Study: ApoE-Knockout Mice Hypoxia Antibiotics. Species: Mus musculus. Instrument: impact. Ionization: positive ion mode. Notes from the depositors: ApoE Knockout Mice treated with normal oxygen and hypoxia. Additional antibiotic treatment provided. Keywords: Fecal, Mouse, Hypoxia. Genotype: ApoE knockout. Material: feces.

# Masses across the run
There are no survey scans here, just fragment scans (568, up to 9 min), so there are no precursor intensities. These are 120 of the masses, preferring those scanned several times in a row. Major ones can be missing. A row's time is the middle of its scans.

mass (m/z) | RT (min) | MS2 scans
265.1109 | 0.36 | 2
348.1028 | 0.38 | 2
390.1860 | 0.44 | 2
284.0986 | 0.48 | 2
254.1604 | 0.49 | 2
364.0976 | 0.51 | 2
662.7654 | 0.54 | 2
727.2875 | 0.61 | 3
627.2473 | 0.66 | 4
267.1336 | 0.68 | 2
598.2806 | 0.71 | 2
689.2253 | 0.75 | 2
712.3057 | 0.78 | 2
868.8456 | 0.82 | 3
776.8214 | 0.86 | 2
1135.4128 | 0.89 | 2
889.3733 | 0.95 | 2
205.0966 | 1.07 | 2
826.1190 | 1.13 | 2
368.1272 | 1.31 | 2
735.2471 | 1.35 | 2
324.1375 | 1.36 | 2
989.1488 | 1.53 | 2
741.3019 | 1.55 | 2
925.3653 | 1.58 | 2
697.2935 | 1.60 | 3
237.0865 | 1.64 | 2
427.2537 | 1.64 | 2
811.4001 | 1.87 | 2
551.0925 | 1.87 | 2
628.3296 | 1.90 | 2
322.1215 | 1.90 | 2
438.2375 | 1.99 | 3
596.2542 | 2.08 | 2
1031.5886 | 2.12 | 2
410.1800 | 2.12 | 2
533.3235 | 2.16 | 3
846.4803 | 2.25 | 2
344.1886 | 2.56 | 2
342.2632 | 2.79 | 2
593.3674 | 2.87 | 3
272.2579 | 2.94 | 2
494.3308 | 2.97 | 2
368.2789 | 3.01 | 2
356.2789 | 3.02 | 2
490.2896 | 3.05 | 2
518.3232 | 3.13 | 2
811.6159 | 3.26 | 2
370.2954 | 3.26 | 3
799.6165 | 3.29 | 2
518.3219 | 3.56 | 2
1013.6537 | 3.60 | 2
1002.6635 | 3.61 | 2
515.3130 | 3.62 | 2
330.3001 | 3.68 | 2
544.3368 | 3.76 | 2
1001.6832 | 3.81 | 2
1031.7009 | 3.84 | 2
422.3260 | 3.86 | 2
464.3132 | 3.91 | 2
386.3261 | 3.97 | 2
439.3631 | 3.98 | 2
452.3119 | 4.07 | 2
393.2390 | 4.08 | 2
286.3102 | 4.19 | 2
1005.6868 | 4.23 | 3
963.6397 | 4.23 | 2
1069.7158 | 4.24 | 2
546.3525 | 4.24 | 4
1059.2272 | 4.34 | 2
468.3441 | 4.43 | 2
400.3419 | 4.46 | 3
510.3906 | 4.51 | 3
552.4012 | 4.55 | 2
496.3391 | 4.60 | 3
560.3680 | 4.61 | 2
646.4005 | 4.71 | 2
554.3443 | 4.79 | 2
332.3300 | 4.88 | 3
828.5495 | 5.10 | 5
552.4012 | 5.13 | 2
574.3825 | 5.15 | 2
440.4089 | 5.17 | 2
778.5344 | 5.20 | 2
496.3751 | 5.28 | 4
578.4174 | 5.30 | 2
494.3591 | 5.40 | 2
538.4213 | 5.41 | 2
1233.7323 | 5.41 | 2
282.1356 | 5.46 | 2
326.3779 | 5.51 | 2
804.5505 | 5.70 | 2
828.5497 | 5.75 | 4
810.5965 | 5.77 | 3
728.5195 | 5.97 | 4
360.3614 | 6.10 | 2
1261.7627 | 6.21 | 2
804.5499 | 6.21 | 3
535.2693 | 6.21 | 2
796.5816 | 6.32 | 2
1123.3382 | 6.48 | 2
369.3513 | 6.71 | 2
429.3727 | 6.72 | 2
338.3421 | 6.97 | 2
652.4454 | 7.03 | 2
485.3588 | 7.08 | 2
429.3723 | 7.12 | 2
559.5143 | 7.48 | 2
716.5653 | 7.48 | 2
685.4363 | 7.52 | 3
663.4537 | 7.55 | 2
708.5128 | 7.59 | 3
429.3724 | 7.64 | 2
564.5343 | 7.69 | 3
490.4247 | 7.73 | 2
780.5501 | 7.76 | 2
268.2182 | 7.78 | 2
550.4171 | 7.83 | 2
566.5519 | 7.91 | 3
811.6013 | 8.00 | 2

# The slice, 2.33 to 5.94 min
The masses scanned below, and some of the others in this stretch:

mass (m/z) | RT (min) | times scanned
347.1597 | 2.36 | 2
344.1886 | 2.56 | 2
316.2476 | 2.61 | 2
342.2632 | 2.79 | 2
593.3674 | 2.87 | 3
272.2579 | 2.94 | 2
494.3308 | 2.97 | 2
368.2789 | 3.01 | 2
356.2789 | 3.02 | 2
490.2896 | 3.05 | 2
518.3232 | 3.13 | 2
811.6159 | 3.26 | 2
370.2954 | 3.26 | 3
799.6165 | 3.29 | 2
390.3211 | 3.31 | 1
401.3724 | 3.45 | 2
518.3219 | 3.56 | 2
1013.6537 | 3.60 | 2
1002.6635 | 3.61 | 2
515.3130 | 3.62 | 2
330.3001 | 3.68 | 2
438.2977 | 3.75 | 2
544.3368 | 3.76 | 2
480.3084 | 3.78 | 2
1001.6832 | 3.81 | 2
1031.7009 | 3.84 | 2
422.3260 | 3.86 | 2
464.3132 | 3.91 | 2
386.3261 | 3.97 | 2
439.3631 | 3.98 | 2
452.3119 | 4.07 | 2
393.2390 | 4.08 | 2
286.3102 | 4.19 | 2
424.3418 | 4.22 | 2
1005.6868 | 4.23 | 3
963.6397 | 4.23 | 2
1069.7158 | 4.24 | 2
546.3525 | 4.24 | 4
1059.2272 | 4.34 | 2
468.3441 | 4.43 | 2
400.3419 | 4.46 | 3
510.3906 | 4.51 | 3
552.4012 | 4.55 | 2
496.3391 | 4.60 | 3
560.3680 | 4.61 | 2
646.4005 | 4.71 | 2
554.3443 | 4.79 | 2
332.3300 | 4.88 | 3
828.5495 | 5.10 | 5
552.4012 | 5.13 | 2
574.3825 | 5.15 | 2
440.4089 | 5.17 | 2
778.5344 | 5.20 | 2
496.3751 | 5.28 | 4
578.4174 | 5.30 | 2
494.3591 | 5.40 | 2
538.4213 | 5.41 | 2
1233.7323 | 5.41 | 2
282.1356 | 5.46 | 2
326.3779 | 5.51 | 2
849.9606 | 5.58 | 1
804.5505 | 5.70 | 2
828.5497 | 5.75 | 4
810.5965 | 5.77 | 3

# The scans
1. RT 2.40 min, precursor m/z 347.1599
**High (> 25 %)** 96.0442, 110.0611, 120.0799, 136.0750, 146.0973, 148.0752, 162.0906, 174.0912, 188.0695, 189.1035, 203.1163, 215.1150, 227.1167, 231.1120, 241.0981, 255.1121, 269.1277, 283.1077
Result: The ion is C18H23N2O5+.
Annotated peaks:
- 96.0442 C5H6NO+
- 120.0799 C8H10N+
- 136.0750 C8H10NO+
- 148.0752 C9H10NO+
- 162.0906 C10H12NO+
- 174.0912 C11H12NO+
- 188.0695 C11H10NO2+
- 227.1167 C14H15N2O+
- 231.1120 C13H15N2O2+
- 241.0981 C14H13N2O2+
- 255.1121 C15H15N2O2+ (loss of C3H8O3)
- 269.1277 C16H17N2O2+ (loss of C2H6O3)
- 283.1077 C16H15N2O3+

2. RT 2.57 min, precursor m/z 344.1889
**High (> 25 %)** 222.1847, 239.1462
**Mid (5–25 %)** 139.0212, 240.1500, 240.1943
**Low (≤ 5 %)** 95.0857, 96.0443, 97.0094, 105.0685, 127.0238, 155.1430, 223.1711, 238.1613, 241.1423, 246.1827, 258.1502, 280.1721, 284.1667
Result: Tentative composition C17H30NO4S+.
Annotated peaks:
- 96.0443 C5H6NO+
- 139.0212 C7H7OS+
- 222.1847 C14H24NO+
- 239.1462 C14H23OS+
- 240.1943 C14H26NO2+
- 241.1423 C13H21O4+
- 258.1502 C16H20NO2+
- 284.1667 C15H26NO2S+ (loss of C2H4O2)

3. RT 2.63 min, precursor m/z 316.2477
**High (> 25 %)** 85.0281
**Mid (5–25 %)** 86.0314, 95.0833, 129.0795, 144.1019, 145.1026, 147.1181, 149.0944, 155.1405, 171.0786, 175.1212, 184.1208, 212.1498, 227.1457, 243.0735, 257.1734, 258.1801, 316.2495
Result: acylcarnitine; CAR 10:0; C17H33NO4; [M+H]+.
Annotated peaks:
- 85.0281 C4H5O2+
- 144.1019 C7H14NO2+
- 257.1734 C14H25O4+ (loss of C3H9N)
- 316.2495 C17H34NO4+ (precursor)

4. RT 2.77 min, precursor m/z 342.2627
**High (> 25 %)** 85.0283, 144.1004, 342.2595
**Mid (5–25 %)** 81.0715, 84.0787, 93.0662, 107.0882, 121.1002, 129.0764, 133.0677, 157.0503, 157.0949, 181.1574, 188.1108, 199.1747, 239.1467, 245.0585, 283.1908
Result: Level 3: CAR 12:1 | C19H35NO4 | [M+H]+.
Annotated peaks:
- 85.0283 C4H5O2+
- 121.1002 C9H13+
- 157.0503 C7H9O4+
- 181.1574 C12H21O+
- 283.1908 C16H27O4+ (loss of C3H9N)
- 342.2595 C19H36NO4+ (precursor)

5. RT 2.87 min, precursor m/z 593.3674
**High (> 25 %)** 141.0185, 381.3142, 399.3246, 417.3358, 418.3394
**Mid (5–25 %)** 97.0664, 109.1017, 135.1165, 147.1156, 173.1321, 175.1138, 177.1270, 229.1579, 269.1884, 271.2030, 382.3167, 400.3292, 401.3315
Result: Likely formula C33H52O9 ([M+H]+, ion C33H53O9+). Class: Steroids and steroid derivatives.
Annotated peaks:
- 109.1017 C8H13+
- 135.1165 C10H15+
- 141.0185 C6H5O4+
- 173.1321 C13H17+
- 177.1270 C12H17O+
- 229.1579 C16H21O+
- 269.1884 C19H25O+
- 381.3142 C27H41O+
- 399.3246 C27H43O2+
- 417.3358 C27H45O3+

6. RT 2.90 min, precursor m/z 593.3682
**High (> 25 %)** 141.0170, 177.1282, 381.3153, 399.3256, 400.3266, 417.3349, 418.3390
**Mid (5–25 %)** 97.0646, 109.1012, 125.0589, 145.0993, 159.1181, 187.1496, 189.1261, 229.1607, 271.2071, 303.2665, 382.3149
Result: Likely formula C33H52O9 ([M+H]+, ion C33H53O9+). Class: Steroids and steroid derivatives.
Annotated peaks:
- 97.0646 C6H9O+
- 109.1012 C8H13+
- 125.0589 C7H9O2+
- 177.1282 C12H17O+
- 189.1261 C13H17O+
- 303.2665 C21H35O+
- 381.3153 C27H41O+
- 399.3256 C27H43O2+
- 417.3349 C27H45O3+

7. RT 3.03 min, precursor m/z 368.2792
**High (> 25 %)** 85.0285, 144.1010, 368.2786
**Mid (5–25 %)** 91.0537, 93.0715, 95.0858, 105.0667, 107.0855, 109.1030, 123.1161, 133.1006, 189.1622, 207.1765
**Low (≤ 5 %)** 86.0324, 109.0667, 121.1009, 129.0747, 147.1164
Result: The ion is C21H38NO4+. Class: Fatty Acyls.
Annotated peaks:
- 85.0285 C4H5O2+
- 91.0537 C7H7+
- 95.0858 C7H11+
- 107.0855 C8H11+
- 121.1009 C9H13+
- 123.1161 C9H15+
- 133.1006 C10H13+
- 144.1010 C7H14NO2+
- 147.1164 C11H15+
- 368.2786 C21H38NO4+ (precursor)

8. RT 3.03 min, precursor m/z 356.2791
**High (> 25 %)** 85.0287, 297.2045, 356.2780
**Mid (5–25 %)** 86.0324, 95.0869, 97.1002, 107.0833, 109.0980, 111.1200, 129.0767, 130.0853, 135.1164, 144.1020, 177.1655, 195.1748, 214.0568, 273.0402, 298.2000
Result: [M+H]+ of CAR 13:1, C20H37NO4 (rule-based lipid annotation).
Annotated peaks:
- 85.0287 C4H5O2+
- 97.1002 C7H13+
- 130.0853 C6H12NO2+
- 135.1164 C10H15+
- 144.1020 C7H14NO2+
- 195.1748 C13H23O+
- 297.2045 C17H29O4+ (loss of C3H9N)
- 298.2000 C16H28NO4+ (loss of C4H10)
- 356.2780 C20H38NO4+ (precursor)

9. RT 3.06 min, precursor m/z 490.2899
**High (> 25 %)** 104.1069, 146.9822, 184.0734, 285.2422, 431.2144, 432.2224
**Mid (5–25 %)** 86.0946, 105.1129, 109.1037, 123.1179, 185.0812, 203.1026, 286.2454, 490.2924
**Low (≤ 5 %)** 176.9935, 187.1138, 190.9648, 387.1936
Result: [M+Na]+ of C22H46NO7P. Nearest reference: LPC 14:0; the fit is partial. Branching and the place of the chain on the backbone are not determined. Class: lysophosphatidylcholine.
Annotated peaks:
- 104.1069 C5H14NO+
- 146.9822 C2H5NaO4P+
- 285.2422 C17H33O3+
- 431.2144 C19H37NaO7P+ (loss of C3H9N)
- 490.2924 C22H46NNaO7P+ (precursor)

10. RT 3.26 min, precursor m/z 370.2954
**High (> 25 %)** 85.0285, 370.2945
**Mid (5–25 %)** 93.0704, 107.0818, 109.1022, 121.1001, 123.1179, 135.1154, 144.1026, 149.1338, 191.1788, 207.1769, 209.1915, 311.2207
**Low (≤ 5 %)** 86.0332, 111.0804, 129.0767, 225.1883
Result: Lipid: CAR 14:1 (C21H39NO4, [M+H]+).
Annotated peaks:
- 85.0285 C4H5O2+
- 93.0704 C7H9+
- 111.0804 C7H11O+
- 121.1001 C9H13+
- 144.1026 C7H14NO2+
- 191.1788 C14H23+
- 311.2207 C18H31O4+ (loss of C3H9N)
- 370.2945 C21H40NO4+ (precursor)

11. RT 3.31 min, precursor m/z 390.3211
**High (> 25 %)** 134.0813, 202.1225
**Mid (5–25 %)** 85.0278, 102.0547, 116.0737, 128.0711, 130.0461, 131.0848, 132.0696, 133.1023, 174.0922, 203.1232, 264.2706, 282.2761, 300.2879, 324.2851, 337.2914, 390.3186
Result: Tentative composition C21H44NO5+.

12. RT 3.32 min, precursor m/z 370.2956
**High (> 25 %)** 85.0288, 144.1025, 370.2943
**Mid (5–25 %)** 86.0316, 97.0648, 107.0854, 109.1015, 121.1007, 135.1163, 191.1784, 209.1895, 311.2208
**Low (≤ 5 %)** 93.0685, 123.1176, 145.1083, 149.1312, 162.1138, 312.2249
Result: acylcarnitine; CAR 14:1; C21H39NO4; [M+H]+. The chain is known only by its carbons and double bonds.
Annotated peaks:
- 85.0288 C4H5O2+
- 97.0648 C6H9O+
- 107.0854 C8H11+
- 109.1015 C8H13+
- 121.1007 C9H13+
- 135.1163 C10H15+
- 144.1025 C7H14NO2+
- 191.1784 C14H23+
- 209.1895 C14H25O+
- 311.2208 C18H31O4+ (loss of C3H9N)
- 370.2943 C21H40NO4+ (precursor)

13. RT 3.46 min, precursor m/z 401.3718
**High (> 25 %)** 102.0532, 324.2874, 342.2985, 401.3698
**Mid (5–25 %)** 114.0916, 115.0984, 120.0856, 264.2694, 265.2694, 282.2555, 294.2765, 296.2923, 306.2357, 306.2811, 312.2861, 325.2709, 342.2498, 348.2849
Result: Neutral losses: C3H9N to 342.2985. Low-mass fragments fit 114.0916 C6H12NO+.

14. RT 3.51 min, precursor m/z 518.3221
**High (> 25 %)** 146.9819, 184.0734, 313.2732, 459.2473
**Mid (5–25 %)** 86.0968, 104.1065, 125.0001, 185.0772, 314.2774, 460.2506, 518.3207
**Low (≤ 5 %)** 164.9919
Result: The ion is C24H50NNaO7P+. Class: Glycerophospholipids.
Annotated peaks:
- 86.0968 C5H12N+
- 104.1065 C5H14NO+
- 146.9819 C2H5NaO4P+
- 164.9919 C2H7NaO5P+
- 313.2732 C19H37O3+
- 459.2473 C21H41NaO7P+ (loss of C3H9N)
- 518.3207 C24H50NNaO7P+ (precursor)

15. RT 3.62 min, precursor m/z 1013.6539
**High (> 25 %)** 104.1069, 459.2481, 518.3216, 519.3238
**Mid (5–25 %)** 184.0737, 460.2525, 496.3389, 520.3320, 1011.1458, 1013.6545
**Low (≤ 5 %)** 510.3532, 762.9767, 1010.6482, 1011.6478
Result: The ion is C48H100N2NaO14P2+. Class: Glycerophospholipids.
Annotated peaks:
- 104.1069 C5H14NO+

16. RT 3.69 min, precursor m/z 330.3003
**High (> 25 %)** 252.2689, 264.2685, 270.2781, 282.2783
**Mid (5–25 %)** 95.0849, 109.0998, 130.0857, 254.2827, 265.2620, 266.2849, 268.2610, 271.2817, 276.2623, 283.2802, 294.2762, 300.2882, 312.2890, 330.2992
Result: The ion is C19H40NO3+.
Annotated peaks:
- 95.0849 C7H11+
- 130.0857 C6H12NO2+
- 252.2689 C17H34N+ (loss of C2H6O3)
- 254.2827 C17H36N+ (loss of C2H4O3)
- 264.2685 C18H34N+
- 266.2849 C18H36N+ (loss of CH2O2 + H2O)
- 270.2781 C17H36NO+ (loss of C2H4O2)
- 282.2783 C18H36NO+ (loss of CH4O2)
- 300.2882 C18H38NO2+ (loss of CH2O)
- 312.2890 C19H38NO2+ (loss of H2O)
- 330.2992 C19H40NO3+ (precursor)

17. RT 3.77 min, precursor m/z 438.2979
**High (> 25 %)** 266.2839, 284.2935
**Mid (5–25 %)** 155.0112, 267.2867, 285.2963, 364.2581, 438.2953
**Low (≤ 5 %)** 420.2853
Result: LPE O-16:1, C21H44NO6P, [M+H]+ (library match). The chain is known only by its carbons and double bonds. Class: ether lysophosphatidylethanolamine.
Annotated peaks:
- 155.0112 C3H8O5P+
- 266.2839 C18H36N+
- 284.2935 C18H38NO+
- 420.2853 C21H43NO5P+ (loss of H2O)
- 438.2953 C21H45NO6P+ (precursor)

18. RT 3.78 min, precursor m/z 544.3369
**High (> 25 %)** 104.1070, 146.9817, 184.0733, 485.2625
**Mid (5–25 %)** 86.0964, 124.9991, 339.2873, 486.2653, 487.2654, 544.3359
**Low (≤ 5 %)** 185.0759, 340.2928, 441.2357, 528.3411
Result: The ion is C26H52NNaO7P+. Class: Glycerophospholipids.
Annotated peaks:
- 86.0964 C5H12N+
- 104.1070 C5H14NO+
- 146.9817 C2H5NaO4P+
- 485.2625 C23H43NaO7P+ (loss of C3H9N)
- 544.3359 C26H52NNaO7P+ (precursor)

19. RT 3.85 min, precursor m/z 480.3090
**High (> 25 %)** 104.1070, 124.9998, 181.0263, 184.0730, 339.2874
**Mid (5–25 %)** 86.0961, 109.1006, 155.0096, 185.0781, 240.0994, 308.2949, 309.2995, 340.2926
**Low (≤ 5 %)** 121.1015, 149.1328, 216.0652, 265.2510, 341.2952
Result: The ion is C23H47NO7P+. Class: Glycerophospholipids.
Annotated peaks:
- 86.0961 C5H12N+
- 104.1070 C5H14NO+
- 109.1006 C8H13+
- 121.1015 C9H13+
- 124.9998 C2H6O4P+
- 149.1328 C11H17+
- 155.0096 C3H8O5P+
- 181.0263 C5H10O5P+
- 184.0730 C5H15NO4P+
- 240.0994 C8H19NO5P+
- 265.2510 C18H33O+
- 308.2949 C20H38NO+
- 339.2874 C21H39O3+

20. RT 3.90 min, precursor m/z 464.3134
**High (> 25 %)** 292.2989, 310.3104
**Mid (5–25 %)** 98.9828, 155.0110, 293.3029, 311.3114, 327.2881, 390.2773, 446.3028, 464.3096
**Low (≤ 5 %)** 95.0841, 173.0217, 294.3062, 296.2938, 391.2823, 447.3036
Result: Likely formula C23H46NO6P ([M+H]+, ion C23H47NO6P+). Class: Glycerophospholipids.
Annotated peaks:
- 155.0110 C3H8O5P+
- 292.2989 C20H38N+
- 310.3104 C20H40NO+
- 327.2881 C20H39O3+
- 390.2773 C20H41NO4P+ (loss of C3H6O2)
- 446.3028 C23H45NO5P+ (loss of H2O)
- 464.3096 C23H47NO6P+ (precursor)
Possible structures for C23H46NO6P [M+H]+ (probability):
- CCCCCC=CCC=CCCCCCCCCNCCOP(=O)(O)OCC(O)CO (in silico) 14%
- not listed 86%

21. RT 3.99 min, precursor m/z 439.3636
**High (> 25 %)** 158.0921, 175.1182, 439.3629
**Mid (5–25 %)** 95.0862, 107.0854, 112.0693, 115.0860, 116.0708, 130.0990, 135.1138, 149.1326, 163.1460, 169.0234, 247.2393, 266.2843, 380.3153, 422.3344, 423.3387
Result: Likely formula C24H46N4O3 ([M+H]+, ion C24H47N4O3+). Class: Carboxylic acids and derivatives.
Annotated peaks:
- 95.0862 C7H11+
- 107.0854 C8H11+
- 115.0860 C5H11N2O+
- 116.0708 C5H10NO2+
- 149.1326 C11H17+
- 158.0921 C6H12N3O2+
- 175.1182 C6H15N4O2+
- 266.2843 C18H36N+
- 380.3153 C23H42NO3+ (loss of CH5N3)
- 439.3629 C24H47N4O3+ (precursor)

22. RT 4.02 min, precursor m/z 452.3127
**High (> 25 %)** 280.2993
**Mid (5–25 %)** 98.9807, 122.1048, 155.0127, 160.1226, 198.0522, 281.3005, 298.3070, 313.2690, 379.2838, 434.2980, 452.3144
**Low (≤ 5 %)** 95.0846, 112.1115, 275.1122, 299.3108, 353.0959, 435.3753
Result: The ion is C22H47NO6P+. Class: Glycerophospholipids.
Annotated peaks:
- 95.0846 C7H11+
- 112.1115 C7H14N+
- 198.0522 C5H13NO5P+
- 280.2993 C19H38N+

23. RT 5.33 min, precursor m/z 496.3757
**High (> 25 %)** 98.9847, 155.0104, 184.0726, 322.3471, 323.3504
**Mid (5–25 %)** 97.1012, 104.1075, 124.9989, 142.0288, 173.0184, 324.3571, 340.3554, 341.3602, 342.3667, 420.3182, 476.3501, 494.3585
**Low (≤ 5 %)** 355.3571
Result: Likely formula C25H54NO6P ([M+H]+, ion C25H55NO6P+). Class: Glycerophospholipids.
Annotated peaks:
- 97.1012 C7H13+
- 98.9847 H4O4P+
- 104.1075 C5H14NO+
- 124.9989 C2H6O4P+
- 155.0104 C3H8O5P+
- 184.0726 C5H15NO4P+
- 322.3471 C22H44N+
- 340.3554 C22H46NO+
- 355.3571 C23H47O2+

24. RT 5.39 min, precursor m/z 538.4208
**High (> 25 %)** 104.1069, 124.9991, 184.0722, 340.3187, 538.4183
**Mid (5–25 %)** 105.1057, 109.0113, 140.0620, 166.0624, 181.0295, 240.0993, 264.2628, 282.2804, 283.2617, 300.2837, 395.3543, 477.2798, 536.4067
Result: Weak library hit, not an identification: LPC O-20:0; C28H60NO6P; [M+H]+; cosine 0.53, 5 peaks. Low-mass fragments fit 104.1069 C5H14NO+. Commonly read as 104.1069 (choline), though other structures fit.

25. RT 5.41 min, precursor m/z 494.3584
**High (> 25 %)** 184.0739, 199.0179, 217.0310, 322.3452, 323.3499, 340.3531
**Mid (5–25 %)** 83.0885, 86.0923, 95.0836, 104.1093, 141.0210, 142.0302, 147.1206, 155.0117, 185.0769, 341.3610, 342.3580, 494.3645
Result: The ion is C25H53NO6P+. This scan alone may not settle the call.

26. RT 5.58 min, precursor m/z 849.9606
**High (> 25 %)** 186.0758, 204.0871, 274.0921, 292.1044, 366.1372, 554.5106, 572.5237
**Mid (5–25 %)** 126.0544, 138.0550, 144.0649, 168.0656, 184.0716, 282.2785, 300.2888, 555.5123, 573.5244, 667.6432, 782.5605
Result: Low-mass fragments fit 144.0649 C6H10NO3+, 138.0550 C7H8NO2+.

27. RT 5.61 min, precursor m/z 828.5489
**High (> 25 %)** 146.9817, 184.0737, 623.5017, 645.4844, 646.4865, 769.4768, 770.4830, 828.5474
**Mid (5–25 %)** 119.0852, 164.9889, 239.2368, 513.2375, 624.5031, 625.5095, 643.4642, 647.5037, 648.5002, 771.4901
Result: Tentatively the lipid PC 38:6 (C46H80NO8P, [M+Na]+).
Annotated peaks:
- 119.0852 C9H11+
- 146.9817 C2H5NaO4P+
- 239.2368 C16H31O+
- 513.2375 C27H39NaO6P+
- 648.5002 C42H66NO4+
- 769.4768 C43H71NaO8P+ (loss of C3H9N)
- 771.4901 C43H73NaO8P+ (loss of C3H7N)
- 828.5474 C46H80NNaO8P+ (precursor)

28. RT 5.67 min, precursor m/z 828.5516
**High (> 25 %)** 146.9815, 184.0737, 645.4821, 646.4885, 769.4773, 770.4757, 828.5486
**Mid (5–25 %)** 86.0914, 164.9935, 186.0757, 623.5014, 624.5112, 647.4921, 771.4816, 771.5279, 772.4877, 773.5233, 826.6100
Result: Tentative composition C46H80NNaO8P+.
Annotated peaks:
- 146.9815 C2H5NaO4P+
- 769.4773 C43H71NaO8P+ (loss of C3H9N)
- 770.4757 C42H70NNaO8P+ (loss of C4H10)
- 772.4877 C42H72NNaO8P+ (loss of C4H8)
- 828.5486 C46H80NNaO8P+ (precursor)

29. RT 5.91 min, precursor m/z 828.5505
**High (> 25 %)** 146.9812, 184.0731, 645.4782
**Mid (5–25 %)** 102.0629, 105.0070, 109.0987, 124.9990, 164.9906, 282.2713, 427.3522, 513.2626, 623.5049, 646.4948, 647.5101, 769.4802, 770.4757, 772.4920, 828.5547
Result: Likely formula C48H78NO8P ([M+H]+, ion C48H79NO8P+). Class: Glycerophospholipids.
Annotated peaks:
- 124.9990 C2H6O4P+
- 184.0731 C5H15NO4P+
- 513.2626 C26H42O8P+
- 623.5049 C41H67O4+
- 769.4802 C45H70O8P+ (loss of C3H9N)
- 770.4757 C44H69NO8P+ (loss of C4H10)
- 772.4920 C44H71NO8P+ (loss of C4H8)
- 828.5547 C48H79NO8P+ (precursor)

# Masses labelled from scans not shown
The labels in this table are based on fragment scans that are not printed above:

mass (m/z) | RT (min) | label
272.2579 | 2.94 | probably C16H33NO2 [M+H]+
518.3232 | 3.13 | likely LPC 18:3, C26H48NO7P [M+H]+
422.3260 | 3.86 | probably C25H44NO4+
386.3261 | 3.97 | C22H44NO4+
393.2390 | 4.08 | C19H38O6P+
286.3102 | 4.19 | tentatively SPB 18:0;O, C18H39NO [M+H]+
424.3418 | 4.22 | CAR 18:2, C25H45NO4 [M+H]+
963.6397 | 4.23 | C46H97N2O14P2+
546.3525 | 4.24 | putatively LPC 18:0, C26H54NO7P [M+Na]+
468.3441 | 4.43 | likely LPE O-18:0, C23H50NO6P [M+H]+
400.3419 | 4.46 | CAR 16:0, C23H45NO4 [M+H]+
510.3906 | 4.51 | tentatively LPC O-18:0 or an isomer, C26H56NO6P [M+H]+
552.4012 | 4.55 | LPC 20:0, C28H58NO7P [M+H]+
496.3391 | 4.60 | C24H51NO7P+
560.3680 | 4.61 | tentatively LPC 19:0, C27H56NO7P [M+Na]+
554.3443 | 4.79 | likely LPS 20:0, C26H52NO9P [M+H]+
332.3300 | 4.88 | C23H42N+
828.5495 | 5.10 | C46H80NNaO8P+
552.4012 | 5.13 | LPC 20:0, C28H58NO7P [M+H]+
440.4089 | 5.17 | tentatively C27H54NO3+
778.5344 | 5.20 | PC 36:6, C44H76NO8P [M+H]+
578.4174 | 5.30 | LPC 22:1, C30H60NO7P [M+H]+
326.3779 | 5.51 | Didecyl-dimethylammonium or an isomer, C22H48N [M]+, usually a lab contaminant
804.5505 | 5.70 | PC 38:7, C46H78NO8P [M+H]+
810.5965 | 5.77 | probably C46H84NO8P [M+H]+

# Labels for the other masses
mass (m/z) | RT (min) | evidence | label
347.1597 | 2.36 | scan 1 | C18H23N2O5+
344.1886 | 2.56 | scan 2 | tentatively C17H30NO4S+
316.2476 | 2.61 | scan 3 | CAR 10:0, C17H33NO4 [M+H]+
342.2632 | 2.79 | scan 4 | CAR 12:1, C19H35NO4 [M+H]+
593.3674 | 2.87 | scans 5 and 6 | probably C33H52O9 [M+H]+
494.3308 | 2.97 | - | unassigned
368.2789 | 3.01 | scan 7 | C21H38NO4+
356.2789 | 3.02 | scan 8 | CAR 13:1, C20H37NO4 [M+H]+
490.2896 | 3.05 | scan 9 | tentatively LPC 14:0 or an isomer, C22H46NO7P [M+Na]+
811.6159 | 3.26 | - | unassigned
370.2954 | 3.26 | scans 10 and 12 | CAR 14:1, C21H39NO4 [M+H]+
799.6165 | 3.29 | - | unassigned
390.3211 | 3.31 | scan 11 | tentatively C21H44NO5+
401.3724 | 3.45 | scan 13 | unassigned
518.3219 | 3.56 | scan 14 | C24H50NNaO7P+
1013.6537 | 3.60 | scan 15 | C48H100N2NaO14P2+
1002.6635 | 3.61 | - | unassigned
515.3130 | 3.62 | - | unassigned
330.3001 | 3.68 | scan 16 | C19H40NO3+
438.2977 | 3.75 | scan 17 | putatively LPE O-16:1, C21H44NO6P [M+H]+
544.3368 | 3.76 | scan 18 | C26H52NNaO7P+
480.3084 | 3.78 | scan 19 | C23H47NO7P+
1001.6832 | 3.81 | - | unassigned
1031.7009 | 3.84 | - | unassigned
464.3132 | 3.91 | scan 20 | probably C23H46NO6P [M+H]+
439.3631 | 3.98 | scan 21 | probably C24H46N4O3 [M+H]+
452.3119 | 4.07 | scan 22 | C22H47NO6P+
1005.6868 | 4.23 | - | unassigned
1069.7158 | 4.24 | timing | probably [2M+Na]+ of the molecule that gives 546.3525 (putatively LPC 18:0)
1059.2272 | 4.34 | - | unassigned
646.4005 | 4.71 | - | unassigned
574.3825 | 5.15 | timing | probably [M+Na]+ of the molecule that gives 552.4012 (LPC 20:0)
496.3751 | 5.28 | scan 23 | probably C25H54NO6P [M+H]+
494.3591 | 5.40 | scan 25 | probably C25H53NO6P+
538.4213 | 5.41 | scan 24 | unassigned
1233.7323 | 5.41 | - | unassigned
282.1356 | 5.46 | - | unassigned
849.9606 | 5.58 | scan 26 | unassigned
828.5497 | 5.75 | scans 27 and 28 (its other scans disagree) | tentatively PC 38:6, C46H80NO8P [M+Na]+

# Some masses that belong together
- At 4.24 min, 2 masses probably come from one molecule, putatively LPC 18:0 (C26H54NO7P): 546.3525 [M+Na]+ and 1069.7158 [2M+Na]+.
- At 5.13 min, 2 masses probably come from one molecule, LPC 20:0 (C28H58NO7P): 552.4012 [M+H]+ and 574.3825 [M+Na]+.